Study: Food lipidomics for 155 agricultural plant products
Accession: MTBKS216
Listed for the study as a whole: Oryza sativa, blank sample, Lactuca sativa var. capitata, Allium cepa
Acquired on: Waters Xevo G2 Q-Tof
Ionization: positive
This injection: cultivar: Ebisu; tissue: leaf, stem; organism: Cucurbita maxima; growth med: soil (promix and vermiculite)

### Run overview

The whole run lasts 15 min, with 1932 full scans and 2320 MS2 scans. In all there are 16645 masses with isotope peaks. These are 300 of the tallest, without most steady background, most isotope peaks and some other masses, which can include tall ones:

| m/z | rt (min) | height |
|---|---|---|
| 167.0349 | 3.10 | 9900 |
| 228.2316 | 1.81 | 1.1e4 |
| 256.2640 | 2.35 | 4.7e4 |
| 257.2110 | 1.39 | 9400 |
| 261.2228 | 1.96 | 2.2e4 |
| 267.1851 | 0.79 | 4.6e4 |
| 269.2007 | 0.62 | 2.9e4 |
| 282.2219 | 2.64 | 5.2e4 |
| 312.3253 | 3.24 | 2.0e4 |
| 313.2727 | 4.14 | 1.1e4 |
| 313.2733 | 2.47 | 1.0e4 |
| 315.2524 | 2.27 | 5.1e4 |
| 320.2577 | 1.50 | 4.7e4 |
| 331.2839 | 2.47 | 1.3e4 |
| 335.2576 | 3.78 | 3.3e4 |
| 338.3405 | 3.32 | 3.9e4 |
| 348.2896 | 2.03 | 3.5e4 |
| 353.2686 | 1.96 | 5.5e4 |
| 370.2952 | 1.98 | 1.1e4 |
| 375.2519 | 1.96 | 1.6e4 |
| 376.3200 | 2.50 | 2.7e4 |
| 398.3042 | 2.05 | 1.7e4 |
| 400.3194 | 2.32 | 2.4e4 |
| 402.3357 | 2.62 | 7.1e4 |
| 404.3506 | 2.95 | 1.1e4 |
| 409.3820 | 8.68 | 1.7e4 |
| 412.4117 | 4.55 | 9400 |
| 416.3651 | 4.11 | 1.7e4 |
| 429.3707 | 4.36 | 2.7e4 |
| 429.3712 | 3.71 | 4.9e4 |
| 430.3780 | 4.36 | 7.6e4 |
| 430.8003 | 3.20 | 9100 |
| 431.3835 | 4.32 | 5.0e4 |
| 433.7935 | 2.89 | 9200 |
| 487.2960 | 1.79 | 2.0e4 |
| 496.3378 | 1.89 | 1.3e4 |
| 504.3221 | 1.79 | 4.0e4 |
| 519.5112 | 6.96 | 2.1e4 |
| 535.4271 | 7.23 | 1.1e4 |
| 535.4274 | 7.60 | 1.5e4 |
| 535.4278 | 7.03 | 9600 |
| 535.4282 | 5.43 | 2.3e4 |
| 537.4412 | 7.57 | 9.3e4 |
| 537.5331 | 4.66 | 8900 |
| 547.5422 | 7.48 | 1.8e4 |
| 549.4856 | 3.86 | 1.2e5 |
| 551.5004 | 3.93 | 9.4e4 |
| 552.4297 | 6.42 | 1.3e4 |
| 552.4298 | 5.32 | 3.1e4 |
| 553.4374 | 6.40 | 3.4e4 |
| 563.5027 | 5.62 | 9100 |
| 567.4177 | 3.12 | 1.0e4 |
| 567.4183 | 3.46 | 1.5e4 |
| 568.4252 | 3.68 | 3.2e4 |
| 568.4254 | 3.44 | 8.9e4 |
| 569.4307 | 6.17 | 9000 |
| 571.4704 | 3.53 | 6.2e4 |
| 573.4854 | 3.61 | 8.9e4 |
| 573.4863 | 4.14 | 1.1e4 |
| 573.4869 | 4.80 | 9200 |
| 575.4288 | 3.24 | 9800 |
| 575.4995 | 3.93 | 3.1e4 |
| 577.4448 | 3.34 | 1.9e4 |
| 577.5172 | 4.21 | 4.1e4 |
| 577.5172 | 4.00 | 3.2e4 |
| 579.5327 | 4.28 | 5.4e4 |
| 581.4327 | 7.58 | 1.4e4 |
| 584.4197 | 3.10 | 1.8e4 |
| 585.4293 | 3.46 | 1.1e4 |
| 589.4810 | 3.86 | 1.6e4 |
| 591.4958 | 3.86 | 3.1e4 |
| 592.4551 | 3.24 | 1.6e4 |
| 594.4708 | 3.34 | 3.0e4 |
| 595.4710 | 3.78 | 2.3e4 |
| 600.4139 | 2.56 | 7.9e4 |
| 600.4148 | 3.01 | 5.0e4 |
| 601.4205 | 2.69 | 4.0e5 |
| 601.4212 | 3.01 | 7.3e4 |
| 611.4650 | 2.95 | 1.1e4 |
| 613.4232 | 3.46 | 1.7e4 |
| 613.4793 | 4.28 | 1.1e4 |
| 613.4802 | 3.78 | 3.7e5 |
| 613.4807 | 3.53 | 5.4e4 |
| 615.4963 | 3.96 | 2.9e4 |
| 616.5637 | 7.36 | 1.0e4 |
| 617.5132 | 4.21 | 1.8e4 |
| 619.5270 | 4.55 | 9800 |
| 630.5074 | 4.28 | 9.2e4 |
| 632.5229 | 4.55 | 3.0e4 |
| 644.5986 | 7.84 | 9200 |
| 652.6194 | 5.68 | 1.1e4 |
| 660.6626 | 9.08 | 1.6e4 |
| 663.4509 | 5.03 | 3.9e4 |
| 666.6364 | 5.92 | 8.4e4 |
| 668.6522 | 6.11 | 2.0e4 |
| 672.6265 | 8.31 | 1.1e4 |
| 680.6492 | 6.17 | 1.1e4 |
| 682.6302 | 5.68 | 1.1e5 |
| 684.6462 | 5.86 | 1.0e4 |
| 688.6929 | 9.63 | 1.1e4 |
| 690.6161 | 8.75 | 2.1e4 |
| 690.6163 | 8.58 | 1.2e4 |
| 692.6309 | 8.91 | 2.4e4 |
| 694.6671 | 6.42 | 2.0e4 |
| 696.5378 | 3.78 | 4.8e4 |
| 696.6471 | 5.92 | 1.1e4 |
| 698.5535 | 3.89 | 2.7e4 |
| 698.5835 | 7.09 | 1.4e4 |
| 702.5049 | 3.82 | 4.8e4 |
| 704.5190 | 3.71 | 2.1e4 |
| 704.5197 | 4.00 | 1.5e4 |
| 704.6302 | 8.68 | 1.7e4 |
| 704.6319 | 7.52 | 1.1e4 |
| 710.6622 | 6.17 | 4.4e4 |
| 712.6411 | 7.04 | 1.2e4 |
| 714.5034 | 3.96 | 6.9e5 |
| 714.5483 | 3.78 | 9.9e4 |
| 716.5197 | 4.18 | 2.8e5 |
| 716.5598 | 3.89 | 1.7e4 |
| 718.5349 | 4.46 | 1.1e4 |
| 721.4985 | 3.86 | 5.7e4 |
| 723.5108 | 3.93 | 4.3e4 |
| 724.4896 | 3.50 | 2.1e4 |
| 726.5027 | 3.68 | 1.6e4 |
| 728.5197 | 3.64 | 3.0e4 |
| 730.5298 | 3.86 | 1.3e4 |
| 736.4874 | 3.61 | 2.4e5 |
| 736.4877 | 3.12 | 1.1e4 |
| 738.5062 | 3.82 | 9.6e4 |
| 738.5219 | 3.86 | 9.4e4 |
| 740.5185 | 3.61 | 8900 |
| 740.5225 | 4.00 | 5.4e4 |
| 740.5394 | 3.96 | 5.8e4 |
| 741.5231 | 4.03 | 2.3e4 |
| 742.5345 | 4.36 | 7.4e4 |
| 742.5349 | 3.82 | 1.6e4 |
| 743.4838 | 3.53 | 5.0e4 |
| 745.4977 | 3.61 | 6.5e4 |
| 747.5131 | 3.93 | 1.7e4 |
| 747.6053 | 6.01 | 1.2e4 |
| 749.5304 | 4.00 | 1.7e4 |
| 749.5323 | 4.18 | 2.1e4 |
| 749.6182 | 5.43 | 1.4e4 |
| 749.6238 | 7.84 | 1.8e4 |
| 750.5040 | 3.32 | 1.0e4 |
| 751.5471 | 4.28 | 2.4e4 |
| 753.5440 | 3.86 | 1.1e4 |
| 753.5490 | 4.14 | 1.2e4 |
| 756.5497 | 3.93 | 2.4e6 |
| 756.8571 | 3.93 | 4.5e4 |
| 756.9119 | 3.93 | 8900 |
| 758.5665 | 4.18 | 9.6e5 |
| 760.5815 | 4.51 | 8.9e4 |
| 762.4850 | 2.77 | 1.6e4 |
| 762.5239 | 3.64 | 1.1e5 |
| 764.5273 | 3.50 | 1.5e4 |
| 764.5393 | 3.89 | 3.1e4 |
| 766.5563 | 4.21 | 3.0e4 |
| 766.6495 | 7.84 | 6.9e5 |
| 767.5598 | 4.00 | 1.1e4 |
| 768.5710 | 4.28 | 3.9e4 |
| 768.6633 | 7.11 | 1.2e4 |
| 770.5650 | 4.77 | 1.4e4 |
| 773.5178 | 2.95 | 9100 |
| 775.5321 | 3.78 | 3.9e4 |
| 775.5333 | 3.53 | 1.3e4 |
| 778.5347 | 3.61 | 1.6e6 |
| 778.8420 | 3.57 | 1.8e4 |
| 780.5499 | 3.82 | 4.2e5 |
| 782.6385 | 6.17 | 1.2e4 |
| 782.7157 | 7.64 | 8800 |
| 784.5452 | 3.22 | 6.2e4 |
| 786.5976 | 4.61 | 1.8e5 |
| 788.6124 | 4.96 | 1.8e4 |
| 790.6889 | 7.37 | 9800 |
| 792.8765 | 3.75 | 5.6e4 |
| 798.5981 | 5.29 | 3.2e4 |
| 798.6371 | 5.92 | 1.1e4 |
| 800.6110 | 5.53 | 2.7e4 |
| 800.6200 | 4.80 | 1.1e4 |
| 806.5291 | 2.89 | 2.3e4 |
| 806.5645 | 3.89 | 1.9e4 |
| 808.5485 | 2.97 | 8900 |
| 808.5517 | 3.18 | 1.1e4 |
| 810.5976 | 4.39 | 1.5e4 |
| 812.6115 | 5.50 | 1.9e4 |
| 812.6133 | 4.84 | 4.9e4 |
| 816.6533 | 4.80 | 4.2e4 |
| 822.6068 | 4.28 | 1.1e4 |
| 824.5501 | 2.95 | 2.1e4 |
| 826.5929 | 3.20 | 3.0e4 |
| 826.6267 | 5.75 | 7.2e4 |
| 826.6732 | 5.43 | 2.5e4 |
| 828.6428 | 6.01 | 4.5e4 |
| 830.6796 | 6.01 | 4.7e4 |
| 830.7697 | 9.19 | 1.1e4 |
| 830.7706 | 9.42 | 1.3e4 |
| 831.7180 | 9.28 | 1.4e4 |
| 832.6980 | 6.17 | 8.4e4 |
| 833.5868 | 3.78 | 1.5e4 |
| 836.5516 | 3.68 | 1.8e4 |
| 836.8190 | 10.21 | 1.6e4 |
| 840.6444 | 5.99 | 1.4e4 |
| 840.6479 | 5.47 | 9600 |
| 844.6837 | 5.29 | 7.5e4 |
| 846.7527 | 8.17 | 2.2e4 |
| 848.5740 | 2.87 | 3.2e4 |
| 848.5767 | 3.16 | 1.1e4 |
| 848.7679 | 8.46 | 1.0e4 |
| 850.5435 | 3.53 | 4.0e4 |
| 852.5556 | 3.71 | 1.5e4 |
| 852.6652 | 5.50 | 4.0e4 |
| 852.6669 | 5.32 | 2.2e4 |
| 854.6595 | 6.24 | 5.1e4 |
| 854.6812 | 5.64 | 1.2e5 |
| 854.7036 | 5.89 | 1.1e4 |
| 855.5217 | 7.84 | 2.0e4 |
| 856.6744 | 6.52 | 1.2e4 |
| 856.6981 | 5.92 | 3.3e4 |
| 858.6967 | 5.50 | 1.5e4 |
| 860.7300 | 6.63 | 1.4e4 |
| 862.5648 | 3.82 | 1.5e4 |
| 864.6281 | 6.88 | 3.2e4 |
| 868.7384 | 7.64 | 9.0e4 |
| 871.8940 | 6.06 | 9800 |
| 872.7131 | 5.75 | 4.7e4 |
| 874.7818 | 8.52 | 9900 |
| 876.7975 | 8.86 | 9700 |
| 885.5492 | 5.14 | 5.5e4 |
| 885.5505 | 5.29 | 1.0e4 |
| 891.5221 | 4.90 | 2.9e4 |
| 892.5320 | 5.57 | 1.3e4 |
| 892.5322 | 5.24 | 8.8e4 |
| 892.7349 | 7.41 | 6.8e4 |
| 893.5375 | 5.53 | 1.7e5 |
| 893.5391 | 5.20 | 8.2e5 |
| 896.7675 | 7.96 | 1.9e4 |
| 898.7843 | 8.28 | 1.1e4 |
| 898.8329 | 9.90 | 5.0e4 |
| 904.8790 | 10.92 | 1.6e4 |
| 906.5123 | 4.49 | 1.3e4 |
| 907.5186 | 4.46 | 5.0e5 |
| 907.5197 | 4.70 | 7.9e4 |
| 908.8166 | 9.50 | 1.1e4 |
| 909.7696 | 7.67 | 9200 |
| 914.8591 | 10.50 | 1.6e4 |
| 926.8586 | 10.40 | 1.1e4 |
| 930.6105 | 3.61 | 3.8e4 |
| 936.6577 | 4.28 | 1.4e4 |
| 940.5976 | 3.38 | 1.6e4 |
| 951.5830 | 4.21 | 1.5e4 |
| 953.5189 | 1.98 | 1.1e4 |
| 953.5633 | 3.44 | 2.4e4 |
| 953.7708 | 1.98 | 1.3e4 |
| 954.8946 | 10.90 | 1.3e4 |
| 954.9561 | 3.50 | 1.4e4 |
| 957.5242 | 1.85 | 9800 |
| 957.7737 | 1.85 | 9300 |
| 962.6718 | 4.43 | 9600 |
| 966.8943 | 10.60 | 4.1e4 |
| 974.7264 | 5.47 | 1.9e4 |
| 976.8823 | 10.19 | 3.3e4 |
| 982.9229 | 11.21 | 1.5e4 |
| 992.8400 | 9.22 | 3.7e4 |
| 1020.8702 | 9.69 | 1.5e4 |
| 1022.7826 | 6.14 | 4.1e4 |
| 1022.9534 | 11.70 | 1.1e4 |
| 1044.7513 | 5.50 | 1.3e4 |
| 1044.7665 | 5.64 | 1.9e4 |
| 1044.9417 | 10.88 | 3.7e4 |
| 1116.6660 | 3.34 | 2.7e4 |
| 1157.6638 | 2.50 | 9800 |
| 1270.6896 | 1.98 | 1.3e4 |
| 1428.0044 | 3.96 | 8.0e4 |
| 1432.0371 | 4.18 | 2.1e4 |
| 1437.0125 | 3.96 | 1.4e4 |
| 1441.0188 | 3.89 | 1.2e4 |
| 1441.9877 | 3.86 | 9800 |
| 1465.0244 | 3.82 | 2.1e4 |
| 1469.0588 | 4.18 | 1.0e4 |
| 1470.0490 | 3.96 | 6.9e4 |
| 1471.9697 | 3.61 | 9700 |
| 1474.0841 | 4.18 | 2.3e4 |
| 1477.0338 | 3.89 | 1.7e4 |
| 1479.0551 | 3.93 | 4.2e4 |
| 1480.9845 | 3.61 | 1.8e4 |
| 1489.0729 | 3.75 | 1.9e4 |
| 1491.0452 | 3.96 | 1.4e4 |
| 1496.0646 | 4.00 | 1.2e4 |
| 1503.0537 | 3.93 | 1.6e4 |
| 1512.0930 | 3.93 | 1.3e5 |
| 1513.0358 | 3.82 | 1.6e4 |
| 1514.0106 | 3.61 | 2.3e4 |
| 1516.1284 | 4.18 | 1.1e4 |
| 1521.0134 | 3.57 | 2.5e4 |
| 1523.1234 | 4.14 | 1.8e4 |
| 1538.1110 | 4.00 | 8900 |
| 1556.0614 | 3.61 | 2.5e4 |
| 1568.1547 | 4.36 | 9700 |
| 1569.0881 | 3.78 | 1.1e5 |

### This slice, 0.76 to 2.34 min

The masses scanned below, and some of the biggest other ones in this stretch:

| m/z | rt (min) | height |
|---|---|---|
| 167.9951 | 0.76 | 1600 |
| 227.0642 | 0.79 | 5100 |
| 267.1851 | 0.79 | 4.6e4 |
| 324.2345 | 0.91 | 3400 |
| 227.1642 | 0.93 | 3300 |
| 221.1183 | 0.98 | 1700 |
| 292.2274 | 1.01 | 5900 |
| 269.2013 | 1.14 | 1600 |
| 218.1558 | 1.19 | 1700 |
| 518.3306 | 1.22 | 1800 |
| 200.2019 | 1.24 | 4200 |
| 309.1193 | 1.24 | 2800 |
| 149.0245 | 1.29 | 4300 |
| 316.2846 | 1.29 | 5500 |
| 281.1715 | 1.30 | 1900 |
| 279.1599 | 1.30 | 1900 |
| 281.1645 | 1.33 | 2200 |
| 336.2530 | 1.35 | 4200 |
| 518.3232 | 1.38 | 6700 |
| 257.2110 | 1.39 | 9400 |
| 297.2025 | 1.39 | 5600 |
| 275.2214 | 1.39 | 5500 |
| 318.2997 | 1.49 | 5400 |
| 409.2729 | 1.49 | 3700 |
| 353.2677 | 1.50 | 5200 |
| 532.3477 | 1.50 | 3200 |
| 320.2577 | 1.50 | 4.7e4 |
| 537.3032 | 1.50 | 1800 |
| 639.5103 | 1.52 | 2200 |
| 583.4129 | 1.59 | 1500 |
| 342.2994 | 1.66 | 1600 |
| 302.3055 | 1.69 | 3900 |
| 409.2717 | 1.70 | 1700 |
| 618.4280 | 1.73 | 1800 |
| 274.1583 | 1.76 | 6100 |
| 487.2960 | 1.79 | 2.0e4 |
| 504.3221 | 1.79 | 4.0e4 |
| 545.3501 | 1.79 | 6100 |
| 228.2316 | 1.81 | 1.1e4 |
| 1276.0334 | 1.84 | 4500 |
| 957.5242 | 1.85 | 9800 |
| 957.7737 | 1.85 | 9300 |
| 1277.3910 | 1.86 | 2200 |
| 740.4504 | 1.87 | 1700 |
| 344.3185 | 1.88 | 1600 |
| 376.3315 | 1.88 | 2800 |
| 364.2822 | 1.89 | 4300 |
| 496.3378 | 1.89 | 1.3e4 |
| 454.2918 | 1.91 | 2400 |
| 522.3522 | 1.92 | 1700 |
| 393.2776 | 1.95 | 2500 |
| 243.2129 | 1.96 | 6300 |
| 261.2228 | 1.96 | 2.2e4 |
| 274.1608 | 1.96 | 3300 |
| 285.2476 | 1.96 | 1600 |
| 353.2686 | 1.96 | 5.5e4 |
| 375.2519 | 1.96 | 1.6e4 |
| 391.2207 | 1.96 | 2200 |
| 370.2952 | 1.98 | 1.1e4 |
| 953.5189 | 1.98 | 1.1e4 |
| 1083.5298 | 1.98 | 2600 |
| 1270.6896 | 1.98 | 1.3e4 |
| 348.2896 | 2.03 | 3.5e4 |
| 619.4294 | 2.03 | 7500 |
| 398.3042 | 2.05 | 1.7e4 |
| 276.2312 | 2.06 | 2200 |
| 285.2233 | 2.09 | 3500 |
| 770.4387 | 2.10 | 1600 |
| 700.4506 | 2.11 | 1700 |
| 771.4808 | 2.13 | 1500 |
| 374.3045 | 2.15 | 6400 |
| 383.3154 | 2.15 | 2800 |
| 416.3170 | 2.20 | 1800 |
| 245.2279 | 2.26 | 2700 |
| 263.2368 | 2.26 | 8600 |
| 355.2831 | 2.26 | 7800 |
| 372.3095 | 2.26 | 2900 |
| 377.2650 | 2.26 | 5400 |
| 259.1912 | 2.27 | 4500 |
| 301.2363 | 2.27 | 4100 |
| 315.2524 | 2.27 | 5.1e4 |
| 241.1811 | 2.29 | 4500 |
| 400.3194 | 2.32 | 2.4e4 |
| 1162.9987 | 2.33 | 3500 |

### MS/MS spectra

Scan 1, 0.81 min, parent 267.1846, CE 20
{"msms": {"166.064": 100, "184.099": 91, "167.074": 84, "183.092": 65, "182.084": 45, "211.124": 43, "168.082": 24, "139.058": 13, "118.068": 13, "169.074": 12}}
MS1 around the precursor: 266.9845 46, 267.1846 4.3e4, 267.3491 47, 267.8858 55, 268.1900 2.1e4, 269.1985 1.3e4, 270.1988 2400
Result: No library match. Formula: undetermined. Neutral losses: C4H8 to 211.124.

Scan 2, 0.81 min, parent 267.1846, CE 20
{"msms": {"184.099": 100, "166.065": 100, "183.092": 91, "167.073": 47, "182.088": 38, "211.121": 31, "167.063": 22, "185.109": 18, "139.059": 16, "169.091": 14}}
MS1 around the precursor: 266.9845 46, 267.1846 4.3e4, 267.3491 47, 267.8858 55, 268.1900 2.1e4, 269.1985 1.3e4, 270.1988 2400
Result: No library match. Formula: undetermined. Neutral losses: C4H8 to 211.121.

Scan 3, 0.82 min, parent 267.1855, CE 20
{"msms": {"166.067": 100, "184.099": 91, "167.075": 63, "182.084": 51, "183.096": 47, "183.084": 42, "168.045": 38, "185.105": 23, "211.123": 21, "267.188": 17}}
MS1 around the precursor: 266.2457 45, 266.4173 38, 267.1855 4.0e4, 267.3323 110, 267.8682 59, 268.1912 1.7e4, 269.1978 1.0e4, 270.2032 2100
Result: Tentative composition C18H23N2+. This scan alone may not settle the call. Much of the strong signal is not assigned to this ion.

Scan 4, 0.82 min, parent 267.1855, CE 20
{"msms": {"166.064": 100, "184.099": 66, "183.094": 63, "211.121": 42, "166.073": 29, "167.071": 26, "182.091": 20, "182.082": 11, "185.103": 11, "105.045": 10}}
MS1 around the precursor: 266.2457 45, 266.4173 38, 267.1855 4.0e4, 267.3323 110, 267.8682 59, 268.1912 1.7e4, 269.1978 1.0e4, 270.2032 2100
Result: C18H23N2+; most likely C18H22N2 as [M+H]+. No structure assigned. This scan alone may not settle the call. (p = 0.79).
Annotated peaks: 105.045: C6H5N2+ | 166.064: C12H8N+ | 211.121: C14H15N2+

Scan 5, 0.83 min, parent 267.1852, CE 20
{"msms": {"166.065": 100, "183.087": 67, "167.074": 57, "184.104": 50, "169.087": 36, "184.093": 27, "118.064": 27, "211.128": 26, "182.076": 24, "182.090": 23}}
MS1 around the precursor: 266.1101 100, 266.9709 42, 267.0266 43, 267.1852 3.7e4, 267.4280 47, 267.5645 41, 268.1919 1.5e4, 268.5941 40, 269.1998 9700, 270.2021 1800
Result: Composition C18H23N2+; not identified further. This scan alone may not settle the call. Much of the strong signal is not assigned to this ion.

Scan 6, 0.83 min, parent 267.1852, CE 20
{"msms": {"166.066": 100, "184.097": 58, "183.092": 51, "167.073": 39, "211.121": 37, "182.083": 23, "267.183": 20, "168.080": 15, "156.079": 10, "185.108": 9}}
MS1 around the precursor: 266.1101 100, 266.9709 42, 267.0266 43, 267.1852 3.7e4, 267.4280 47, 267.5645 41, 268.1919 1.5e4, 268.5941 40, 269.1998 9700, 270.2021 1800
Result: C18H23N2+; most likely C18H22N2 as [M+H]+. No structure assigned. (p = 0.73).
Annotated peaks: 166.066: C12H8N+ | 168.080: C12H10N+ | 183.092: C12H11N2+ | 185.108: C12H13N2+ | 211.121: C14H15N2+ | 267.183: C18H23N2+ precursor

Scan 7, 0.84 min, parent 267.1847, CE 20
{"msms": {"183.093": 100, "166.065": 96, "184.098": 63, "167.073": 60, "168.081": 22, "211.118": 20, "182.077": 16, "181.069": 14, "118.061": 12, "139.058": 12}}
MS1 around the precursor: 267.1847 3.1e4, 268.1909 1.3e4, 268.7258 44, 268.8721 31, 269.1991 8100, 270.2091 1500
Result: C18H23N2+; most likely C18H22N2 as [M+H]+. No structure assigned. This scan alone may not settle the call. (p = 0.76).
Annotated peaks: 166.065: C12H8N+ | 168.081: C12H10N+ | 183.093: C12H11N2+

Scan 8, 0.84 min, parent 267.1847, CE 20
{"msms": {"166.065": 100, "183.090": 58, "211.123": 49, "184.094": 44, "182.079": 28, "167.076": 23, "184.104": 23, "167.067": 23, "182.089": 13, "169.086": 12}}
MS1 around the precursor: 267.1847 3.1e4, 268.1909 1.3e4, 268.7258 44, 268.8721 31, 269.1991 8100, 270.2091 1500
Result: C18H23N2+; most likely C18H22N2 as [M+H]+. No structure assigned. This scan alone may not settle the call. (p = 0.79).
Annotated peaks: 166.065: C12H8N+ | 183.090: C12H11N2+ | 211.123: C14H15N2+

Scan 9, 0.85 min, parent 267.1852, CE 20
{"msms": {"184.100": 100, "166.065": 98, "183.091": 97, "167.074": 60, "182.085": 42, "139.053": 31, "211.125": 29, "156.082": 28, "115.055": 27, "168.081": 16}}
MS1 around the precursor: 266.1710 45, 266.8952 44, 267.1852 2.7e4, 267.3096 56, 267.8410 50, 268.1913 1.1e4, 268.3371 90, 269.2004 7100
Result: C18H23N2+; most likely C18H22N2 as [M+H]+. No structure assigned. This scan alone may not settle the call. (p = 0.79).
Annotated peaks: 115.055: C9H7+ | 139.053: C11H7+ | 156.082: C11H10N+ | 166.065: C12H8N+ | 168.081: C12H10N+ | 183.091: C12H11N2+

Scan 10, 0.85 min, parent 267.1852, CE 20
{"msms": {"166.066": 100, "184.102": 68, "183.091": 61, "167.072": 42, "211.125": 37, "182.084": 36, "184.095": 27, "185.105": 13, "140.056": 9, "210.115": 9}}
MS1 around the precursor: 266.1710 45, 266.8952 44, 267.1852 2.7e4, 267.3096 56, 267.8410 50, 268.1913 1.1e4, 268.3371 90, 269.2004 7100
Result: C18H23N2+; most likely C18H22N2 as [M+H]+. No structure assigned. (p = 0.88).
Annotated peaks: 166.066: C12H8N+ | 183.091: C12H11N2+ | 211.125: C14H15N2+

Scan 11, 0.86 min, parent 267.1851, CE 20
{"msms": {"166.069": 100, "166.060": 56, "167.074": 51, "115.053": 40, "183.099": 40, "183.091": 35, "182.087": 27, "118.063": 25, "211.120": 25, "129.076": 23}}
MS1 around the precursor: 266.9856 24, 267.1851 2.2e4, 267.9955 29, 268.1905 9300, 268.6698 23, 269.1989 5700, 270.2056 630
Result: C18H23N2+; most likely C18H22N2 as [M+H]+. No structure assigned. Much of the strong signal is not assigned to this ion.

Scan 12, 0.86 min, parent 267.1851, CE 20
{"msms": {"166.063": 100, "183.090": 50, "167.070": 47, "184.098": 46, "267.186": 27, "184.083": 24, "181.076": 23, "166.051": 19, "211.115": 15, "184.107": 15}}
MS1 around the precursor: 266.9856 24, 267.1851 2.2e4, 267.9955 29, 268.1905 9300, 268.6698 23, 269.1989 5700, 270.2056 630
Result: C18H23N2+; most likely C18H22N2 as [M+H]+. No structure assigned. Much of the strong signal is not assigned to this ion.

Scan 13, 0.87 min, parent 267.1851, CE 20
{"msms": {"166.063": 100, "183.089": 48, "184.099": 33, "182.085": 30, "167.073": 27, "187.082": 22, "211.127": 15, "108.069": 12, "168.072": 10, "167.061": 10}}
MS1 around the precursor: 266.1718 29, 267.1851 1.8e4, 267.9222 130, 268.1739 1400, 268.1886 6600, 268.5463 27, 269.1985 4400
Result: C18H23N2+; most likely C18H22N2 as [M+H]+. No structure assigned. Much of the strong signal is not assigned to this ion.

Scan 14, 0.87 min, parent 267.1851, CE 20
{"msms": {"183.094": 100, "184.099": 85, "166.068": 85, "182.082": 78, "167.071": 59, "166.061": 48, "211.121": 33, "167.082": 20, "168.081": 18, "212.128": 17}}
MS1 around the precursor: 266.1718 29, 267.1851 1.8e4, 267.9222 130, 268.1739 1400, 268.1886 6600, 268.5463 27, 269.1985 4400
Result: C18H23N2+; most likely C18H22N2 as [M+H]+. No structure assigned. This scan alone may not settle the call. (p = 0.79).
Annotated peaks: 168.081: C12H10N+ | 183.094: C12H11N2+ | 211.121: C14H15N2+

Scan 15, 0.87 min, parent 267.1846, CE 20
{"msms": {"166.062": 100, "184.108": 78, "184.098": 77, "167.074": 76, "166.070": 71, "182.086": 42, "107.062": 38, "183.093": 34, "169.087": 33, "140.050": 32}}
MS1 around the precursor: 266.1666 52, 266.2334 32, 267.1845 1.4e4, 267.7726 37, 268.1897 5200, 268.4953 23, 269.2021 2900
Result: Tentative composition C18H23N2+. This scan alone may not settle the call. Much of the strong signal is not assigned to this ion.

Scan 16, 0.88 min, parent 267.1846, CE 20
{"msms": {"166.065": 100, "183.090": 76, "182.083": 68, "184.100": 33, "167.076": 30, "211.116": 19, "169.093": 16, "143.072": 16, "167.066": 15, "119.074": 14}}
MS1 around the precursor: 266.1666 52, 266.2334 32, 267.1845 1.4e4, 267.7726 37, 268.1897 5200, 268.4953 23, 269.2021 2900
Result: Tentative composition C18H23N2+. This scan alone may not settle the call. (p = 0.86).
Annotated peaks: 166.065: C12H8N+ | 183.090: C12H11N2+

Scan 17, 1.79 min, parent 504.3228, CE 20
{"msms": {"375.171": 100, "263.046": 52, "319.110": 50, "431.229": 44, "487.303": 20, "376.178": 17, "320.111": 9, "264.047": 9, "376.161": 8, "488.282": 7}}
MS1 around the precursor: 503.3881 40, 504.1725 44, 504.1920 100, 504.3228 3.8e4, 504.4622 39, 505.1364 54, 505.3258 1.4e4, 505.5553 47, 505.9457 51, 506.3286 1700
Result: Tentatively CC(C)(C)c1cc2c(c(C(C)(C)C)c1)OP(=O)(O)Oc1c(cc(C(C)(C)C)cc1C(C)(C)C)C2 (C29H43O4P, [M+NH4]+). (p = 0.61).
Annotated peaks: 319.110: C17H20O4P+ | 375.171: C21H28O4P+ | 487.303: C29H44O4P+
Candidates for C29H43O4P [M+NH4]+, with the chance of each: CC(C)(C)c1cc2c(c(C(C)(C)C)c1)OP(=O)(O)Oc1c(cc(C(C)(C)C)cc1C(C)(C)C)C2 (0.61) | not listed (0.39)

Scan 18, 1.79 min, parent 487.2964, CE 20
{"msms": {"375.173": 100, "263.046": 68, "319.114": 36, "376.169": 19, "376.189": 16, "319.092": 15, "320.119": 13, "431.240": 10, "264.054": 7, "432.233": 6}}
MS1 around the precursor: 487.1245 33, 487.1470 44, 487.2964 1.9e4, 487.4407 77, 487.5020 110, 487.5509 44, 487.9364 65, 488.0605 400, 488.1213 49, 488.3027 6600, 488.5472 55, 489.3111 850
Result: Elutes with scan 17, and the two masses fit one molecule, C29H43O4P, as [M+NH4]+ there and [M+H]+ here. Tentatively CC(C)(C)c1cc2c(c(C(C)(C)C)c1)OP(=O)(O)Oc1c(cc(C(C)(C)C)cc1C(C)(C)C)C2 (C29H43O4P, [M+H]+). (p = 0.56).
Annotated peaks: 375.173: C21H28O4P+
Candidates for C29H43O4P [M+H]+, with the chance of each: CC(C)(C)c1cc2c(c(C(C)(C)C)c1)OP(=O)(O)Oc1c(cc(C(C)(C)C)cc1C(C)(C)C)C2 (0.56) | not listed (0.44)

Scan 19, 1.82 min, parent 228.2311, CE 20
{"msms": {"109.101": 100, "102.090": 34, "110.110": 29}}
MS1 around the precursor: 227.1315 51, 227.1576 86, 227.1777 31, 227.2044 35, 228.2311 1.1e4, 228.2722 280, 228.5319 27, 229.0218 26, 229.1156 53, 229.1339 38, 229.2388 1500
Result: Tentative composition C14H30NO+. (p = 0.54).
Annotated peaks: 102.090: C5H12NO+ | 109.101: C8H13+
Candidates for C14H29NO [M+H]+, with the chance of each: Tetradecanamide, CCCCCCCCCCCCCC(N)=O (0.30) | not listed (0.70)

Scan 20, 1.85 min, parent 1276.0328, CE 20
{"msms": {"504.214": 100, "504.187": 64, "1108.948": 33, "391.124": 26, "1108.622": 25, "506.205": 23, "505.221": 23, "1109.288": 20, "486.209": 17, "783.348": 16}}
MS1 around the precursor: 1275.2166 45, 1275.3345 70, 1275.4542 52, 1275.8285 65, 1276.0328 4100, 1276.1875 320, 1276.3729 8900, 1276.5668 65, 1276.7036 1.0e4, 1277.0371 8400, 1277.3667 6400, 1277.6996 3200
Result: Likely multiply charged ion. This ion alone may not settle the call. (p = 0.90) The spectrum may be mixed.

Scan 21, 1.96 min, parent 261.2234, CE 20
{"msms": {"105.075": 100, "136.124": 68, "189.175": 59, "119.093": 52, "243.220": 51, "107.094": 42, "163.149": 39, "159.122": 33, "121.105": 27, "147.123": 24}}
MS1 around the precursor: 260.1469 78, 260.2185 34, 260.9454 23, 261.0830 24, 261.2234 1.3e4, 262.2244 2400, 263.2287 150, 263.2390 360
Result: Tentative composition C18H29O+. Possibly formed in the source. Much of the strong signal is not assigned to this ion.

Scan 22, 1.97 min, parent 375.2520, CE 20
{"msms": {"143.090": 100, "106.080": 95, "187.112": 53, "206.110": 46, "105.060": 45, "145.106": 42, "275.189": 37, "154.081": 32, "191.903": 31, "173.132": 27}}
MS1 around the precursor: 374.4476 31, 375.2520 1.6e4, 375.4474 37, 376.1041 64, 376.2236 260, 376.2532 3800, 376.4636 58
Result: Tentative composition C21H36NaO4+. This ion alone may not settle the call. Much of the strong signal is not assigned to this ion.

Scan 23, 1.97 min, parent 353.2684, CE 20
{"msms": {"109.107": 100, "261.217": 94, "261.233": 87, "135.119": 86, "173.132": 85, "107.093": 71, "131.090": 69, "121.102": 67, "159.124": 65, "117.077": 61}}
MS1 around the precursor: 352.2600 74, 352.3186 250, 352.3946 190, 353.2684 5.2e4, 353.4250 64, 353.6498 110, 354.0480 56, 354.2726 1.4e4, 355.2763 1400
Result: Comes out with scan 22, and together they fit one molecule, C21H36O4, as [M+Na]+ there and [M+H]+ here. That would make the ion C21H37O4+.

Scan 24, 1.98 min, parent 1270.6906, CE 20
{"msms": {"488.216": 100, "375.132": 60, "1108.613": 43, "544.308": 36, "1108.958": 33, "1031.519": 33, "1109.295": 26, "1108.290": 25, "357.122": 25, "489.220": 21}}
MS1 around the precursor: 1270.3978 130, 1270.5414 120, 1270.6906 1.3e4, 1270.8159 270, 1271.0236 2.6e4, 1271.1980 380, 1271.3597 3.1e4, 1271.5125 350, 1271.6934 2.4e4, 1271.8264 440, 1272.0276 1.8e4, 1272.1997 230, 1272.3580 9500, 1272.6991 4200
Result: Likely multiply charged ion. This ion alone may not settle the call. (p = 0.90) The spectrum may be mixed.

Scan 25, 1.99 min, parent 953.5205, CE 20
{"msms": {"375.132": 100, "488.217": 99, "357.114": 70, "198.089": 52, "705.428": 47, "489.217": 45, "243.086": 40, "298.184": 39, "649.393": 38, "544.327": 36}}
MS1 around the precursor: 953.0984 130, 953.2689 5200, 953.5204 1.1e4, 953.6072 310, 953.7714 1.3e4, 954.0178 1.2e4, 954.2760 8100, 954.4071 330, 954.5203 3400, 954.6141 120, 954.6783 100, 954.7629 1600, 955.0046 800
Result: Likely multiply charged ion. This ion alone may not settle the call. (p = 0.90) The spectrum may be mixed.

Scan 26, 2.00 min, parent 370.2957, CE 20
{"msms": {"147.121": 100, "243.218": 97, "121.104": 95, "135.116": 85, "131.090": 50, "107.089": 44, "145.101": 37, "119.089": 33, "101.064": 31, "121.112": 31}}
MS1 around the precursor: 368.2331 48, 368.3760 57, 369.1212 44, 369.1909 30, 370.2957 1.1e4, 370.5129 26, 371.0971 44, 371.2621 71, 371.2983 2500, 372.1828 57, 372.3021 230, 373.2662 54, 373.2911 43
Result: Comes out with scan 22, and together they fit one molecule, C21H36O4, as [M+Na]+ there and [M+NH4]+ here. That would make the ion C21H40NO4+.

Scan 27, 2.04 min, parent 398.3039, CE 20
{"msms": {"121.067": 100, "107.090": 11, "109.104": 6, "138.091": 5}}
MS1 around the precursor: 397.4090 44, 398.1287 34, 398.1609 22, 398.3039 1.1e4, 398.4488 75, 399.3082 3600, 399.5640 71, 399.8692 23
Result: Composition C26H40NO2+; not identified further. Much of the strong signal is not assigned to this ion.

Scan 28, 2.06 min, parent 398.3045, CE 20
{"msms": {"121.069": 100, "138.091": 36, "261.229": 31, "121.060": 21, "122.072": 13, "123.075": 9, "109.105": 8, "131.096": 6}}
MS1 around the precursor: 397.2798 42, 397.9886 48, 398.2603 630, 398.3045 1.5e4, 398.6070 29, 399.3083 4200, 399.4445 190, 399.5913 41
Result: Composition C26H40NO2+; not identified further. This scan alone may not settle the call. Much of the strong signal is not assigned to this ion.

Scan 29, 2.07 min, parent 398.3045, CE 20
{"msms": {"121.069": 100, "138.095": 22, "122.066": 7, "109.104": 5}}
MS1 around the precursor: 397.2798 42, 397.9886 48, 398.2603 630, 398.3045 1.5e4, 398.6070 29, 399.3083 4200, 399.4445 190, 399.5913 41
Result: Composition C26H40NO2+; not identified further. Much of the strong signal is not assigned to this ion.

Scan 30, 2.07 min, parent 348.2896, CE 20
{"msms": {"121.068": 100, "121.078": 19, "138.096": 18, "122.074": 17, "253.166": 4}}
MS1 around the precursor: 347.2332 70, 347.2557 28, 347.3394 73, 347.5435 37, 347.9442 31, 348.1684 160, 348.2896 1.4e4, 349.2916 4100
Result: Composition C22H38NO2+; not identified further. This scan alone may not settle the call. Much of the strong signal is not assigned to this ion.

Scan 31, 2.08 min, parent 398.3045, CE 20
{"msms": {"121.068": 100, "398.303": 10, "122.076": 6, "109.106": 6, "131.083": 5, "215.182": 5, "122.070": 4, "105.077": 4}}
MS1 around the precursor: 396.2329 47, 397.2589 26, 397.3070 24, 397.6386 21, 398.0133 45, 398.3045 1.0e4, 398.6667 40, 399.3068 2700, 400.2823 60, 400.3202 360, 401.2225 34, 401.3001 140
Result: Composition C26H40NO2+; not identified further. Much of the strong signal is not assigned to this ion.

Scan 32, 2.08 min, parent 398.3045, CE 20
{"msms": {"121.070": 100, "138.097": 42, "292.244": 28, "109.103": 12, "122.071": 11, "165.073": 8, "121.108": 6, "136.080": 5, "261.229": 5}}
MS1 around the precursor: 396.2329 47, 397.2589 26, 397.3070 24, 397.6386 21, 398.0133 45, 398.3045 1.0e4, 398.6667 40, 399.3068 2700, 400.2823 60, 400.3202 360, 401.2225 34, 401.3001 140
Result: Composition C26H40NO2+; not identified further. Much of the strong signal is not assigned to this ion.

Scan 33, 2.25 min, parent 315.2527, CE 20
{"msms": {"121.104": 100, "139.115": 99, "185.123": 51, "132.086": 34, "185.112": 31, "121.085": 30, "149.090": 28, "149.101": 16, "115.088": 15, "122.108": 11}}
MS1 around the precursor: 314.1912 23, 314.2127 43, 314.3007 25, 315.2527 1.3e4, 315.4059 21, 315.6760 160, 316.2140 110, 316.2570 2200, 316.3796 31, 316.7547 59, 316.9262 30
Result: Composition C18H35O4+; not identified further. This scan alone may not settle the call. Much of the strong signal is not assigned to this ion.

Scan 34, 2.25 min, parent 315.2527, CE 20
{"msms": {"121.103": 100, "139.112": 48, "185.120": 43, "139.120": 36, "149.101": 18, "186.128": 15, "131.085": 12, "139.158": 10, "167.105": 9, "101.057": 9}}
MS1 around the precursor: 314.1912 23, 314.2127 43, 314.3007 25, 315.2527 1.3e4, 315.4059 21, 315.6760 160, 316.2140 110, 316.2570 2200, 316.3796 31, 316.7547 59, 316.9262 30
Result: Tentatively Dibutyl sebacate, CCCCOC(=O)CCCCCCCCC(=O)OCCCC (C18H34O4, [M+H]+). (p = 0.51). Class: Fatty Acyls. This scan alone may not settle the call.
Annotated peaks: 131.085: C10H11+ | 139.112: C9H15O+ | 167.105: C10H15O2+
Candidates for C18H34O4 [M+H]+, with the chance of each: Dibutyl sebacate, CCCCOC(=O)CCCCCCCCC(=O)OCCCC (0.51) | 10-octoxy-10-oxodecanoic acid, CCCCCCCCOC(=O)CCCCCCCCC(=O)O (0.05) | bis(2-methylpropyl) decanedioate, CC(C)COC(=O)CCCCCCCCC(=O)OCC(C)C (0.04) | not listed (0.40)

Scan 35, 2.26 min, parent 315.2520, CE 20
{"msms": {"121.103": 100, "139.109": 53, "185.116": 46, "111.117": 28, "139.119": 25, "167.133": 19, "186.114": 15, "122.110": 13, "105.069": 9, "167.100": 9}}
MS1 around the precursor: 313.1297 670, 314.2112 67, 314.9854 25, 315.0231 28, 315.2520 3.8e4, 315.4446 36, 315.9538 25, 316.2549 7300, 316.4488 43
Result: Composition C18H35O4+; not identified further. Much of the strong signal is not assigned to this ion.

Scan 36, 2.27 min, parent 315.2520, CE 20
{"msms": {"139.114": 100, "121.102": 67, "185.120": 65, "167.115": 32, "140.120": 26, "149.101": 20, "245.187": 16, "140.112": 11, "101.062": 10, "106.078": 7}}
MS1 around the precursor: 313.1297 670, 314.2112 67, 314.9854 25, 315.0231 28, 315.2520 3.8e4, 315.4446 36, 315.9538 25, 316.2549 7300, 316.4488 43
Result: C18H35O4+; most likely C18H34O4 as [M+H]+. No structure assigned. Much of the strong signal is not assigned to this ion.

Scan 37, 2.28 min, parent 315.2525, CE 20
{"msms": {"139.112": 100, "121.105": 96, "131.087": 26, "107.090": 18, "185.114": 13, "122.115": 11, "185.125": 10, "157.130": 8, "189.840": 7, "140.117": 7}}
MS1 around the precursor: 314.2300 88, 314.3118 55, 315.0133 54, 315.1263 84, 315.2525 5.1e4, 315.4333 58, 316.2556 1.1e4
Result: C18H35O4+; most likely C18H34O4 as [M+H]+. No structure assigned. Much of the strong signal is not assigned to this ion.

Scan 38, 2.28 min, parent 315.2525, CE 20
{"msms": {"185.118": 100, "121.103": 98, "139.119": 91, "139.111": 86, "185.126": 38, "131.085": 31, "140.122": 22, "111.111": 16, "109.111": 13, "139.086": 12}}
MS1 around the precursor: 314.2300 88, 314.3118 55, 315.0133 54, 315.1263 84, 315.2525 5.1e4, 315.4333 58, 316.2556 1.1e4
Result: Tentatively Dibutyl sebacate, CCCCOC(=O)CCCCCCCCC(=O)OCCCC or a related isomer (C18H34O4, [M+H]+). (p = 0.53). Class: Fatty Acyls.
Annotated peaks: 131.085: C10H11+ | 139.111: C9H15O+ | 185.118: C10H17O3+
Candidates for C18H34O4 [M+H]+, with the chance of each: Dibutyl sebacate, CCCCOC(=O)CCCCCCCCC(=O)OCCCC (0.34) | bis(2-methylpropyl) decanedioate, CC(C)COC(=O)CCCCCCCCC(=O)OCC(C)C (0.10) | 10-octoxy-10-oxodecanoic acid, CCCCCCCCOC(=O)CCCCCCCCC(=O)O (0.03) | not listed (0.53)

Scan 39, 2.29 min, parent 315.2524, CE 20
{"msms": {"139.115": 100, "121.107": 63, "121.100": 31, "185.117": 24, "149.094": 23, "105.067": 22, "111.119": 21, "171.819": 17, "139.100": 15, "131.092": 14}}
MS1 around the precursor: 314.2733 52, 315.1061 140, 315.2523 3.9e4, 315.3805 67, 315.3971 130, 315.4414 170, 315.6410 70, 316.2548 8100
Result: Composition C18H35O4+; not identified further. This scan alone may not settle the call. Much of the strong signal is not assigned to this ion.

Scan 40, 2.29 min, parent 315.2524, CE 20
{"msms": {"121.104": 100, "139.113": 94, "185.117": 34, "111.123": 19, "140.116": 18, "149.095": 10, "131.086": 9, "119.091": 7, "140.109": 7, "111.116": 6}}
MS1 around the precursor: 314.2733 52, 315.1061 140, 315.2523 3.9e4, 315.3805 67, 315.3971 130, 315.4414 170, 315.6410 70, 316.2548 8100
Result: Composition C18H35O4+; not identified further. Much of the strong signal is not assigned to this ion.

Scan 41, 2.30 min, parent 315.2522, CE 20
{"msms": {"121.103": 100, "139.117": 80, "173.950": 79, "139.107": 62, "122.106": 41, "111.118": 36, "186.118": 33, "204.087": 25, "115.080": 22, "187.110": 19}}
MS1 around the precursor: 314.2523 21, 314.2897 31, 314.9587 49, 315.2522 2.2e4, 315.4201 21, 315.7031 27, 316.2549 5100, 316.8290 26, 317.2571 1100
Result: Composition C18H35O4+; not identified further. This scan alone may not settle the call. Much of the strong signal is not assigned to this ion.

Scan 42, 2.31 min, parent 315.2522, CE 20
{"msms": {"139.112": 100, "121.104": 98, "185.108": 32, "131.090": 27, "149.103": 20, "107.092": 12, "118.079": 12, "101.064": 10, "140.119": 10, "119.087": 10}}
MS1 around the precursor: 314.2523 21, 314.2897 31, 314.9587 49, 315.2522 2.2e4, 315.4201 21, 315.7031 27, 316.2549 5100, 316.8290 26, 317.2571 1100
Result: Composition C18H35O4+; not identified further. This scan alone may not settle the call. Much of the strong signal is not assigned to this ion.

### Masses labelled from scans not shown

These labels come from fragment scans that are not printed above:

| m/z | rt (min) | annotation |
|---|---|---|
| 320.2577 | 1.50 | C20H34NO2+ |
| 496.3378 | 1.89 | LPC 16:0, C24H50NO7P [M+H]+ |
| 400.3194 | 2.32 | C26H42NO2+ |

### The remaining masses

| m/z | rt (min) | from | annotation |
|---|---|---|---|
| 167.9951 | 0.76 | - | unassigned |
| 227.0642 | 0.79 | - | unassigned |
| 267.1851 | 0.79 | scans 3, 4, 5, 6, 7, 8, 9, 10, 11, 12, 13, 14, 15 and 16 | probably C18H22N2 [M+H]+ |
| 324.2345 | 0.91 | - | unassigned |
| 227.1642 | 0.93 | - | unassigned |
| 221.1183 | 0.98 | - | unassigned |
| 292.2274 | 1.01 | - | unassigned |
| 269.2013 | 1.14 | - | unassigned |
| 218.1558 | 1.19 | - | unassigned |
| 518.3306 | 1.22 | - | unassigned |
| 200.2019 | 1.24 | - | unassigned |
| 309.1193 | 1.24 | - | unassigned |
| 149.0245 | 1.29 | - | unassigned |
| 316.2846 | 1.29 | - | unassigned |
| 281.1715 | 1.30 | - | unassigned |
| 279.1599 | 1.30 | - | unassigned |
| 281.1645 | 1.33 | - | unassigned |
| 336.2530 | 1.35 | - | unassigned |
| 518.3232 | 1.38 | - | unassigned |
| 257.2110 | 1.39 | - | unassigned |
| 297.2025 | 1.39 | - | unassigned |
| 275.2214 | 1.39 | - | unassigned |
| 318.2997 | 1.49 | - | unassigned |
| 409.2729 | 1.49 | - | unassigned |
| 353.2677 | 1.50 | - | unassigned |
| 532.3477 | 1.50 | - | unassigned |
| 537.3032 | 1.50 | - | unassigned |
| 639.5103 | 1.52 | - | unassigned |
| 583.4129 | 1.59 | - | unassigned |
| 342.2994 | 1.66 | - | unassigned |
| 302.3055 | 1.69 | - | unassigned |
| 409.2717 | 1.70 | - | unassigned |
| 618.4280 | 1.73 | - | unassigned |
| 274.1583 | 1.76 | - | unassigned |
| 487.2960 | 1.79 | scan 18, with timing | probably [M+H]+ of the molecule that gives 504.3221 (C29H43O4P), usually a lab contaminant |
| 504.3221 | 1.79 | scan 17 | tentatively CC(C)(C)c1cc2c(c(C(C)(C)C)c1)OP(=O)(O)Oc1c(cc(C(C)(C)C)cc1C(C)(C)C)C2, C29H43O4P [M+NH4]+, usually a lab contaminant |
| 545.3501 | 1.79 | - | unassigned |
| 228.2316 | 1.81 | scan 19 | tentatively C14H30NO+ |
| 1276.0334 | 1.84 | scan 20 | probably a multiply charged ion |
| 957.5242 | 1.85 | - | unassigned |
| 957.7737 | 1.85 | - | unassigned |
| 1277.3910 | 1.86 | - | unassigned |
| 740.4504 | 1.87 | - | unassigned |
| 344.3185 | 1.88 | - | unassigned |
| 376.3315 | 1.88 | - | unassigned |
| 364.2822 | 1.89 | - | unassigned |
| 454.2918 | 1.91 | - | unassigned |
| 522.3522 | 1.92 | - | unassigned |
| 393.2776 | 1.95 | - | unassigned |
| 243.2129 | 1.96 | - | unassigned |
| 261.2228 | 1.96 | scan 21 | tentatively C18H29O+ (the spectrum may be mixed) |
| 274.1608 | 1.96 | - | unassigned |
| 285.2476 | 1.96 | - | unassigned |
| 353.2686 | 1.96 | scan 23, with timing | probably [M+H]+ of the molecule that gives 375.2519 (tentatively C21H36O4) |
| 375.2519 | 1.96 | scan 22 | tentatively C21H36NaO4+ (the spectrum may be mixed), which with 353.2686 and 370.2952 fits [M+Na]+ of C21H36O4 |
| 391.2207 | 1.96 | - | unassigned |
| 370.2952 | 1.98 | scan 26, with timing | probably [M+NH4]+ of the molecule that gives 375.2519 (tentatively C21H36O4) |
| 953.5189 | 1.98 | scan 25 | probably a multiply charged ion |
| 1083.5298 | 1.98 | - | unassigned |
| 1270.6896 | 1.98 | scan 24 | probably a multiply charged ion |
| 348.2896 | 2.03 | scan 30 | probably C22H38NO2+ (the spectrum may be mixed) |
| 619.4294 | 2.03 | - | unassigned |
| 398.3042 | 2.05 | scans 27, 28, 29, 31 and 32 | probably C26H40NO2+ (the spectrum may be mixed) |
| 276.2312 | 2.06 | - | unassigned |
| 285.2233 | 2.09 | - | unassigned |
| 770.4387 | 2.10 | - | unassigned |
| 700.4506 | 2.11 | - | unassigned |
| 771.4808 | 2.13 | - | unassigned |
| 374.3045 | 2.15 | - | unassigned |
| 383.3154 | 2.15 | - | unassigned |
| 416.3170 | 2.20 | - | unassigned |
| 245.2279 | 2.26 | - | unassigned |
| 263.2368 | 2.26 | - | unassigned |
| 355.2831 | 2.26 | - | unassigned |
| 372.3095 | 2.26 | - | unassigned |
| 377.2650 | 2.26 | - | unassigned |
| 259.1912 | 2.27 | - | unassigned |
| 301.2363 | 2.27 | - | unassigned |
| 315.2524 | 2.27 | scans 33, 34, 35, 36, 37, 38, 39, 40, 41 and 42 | tentatively Dibutyl sebacate, C18H34O4 [M+H]+, usually a lab contaminant |
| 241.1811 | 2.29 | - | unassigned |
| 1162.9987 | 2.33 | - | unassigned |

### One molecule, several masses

- At 1.79 min, 2 masses probably come from one molecule, tentatively CC(C)(C)c1cc2c(c(C(C)(C)C)c1)OP(=O)(O)Oc1c(cc(C(C)(C)C)cc1C(C)(C)C)C2 (C29H43O4P), usually a lab contaminant: 504.3221 [M+NH4]+ and 487.2960 [M+H]+.
- At 1.96 min, 3 masses probably come from one molecule, C21H36O4: 375.2519 [M+Na]+, 353.2686 [M+H]+ and 370.2952 [M+NH4]+.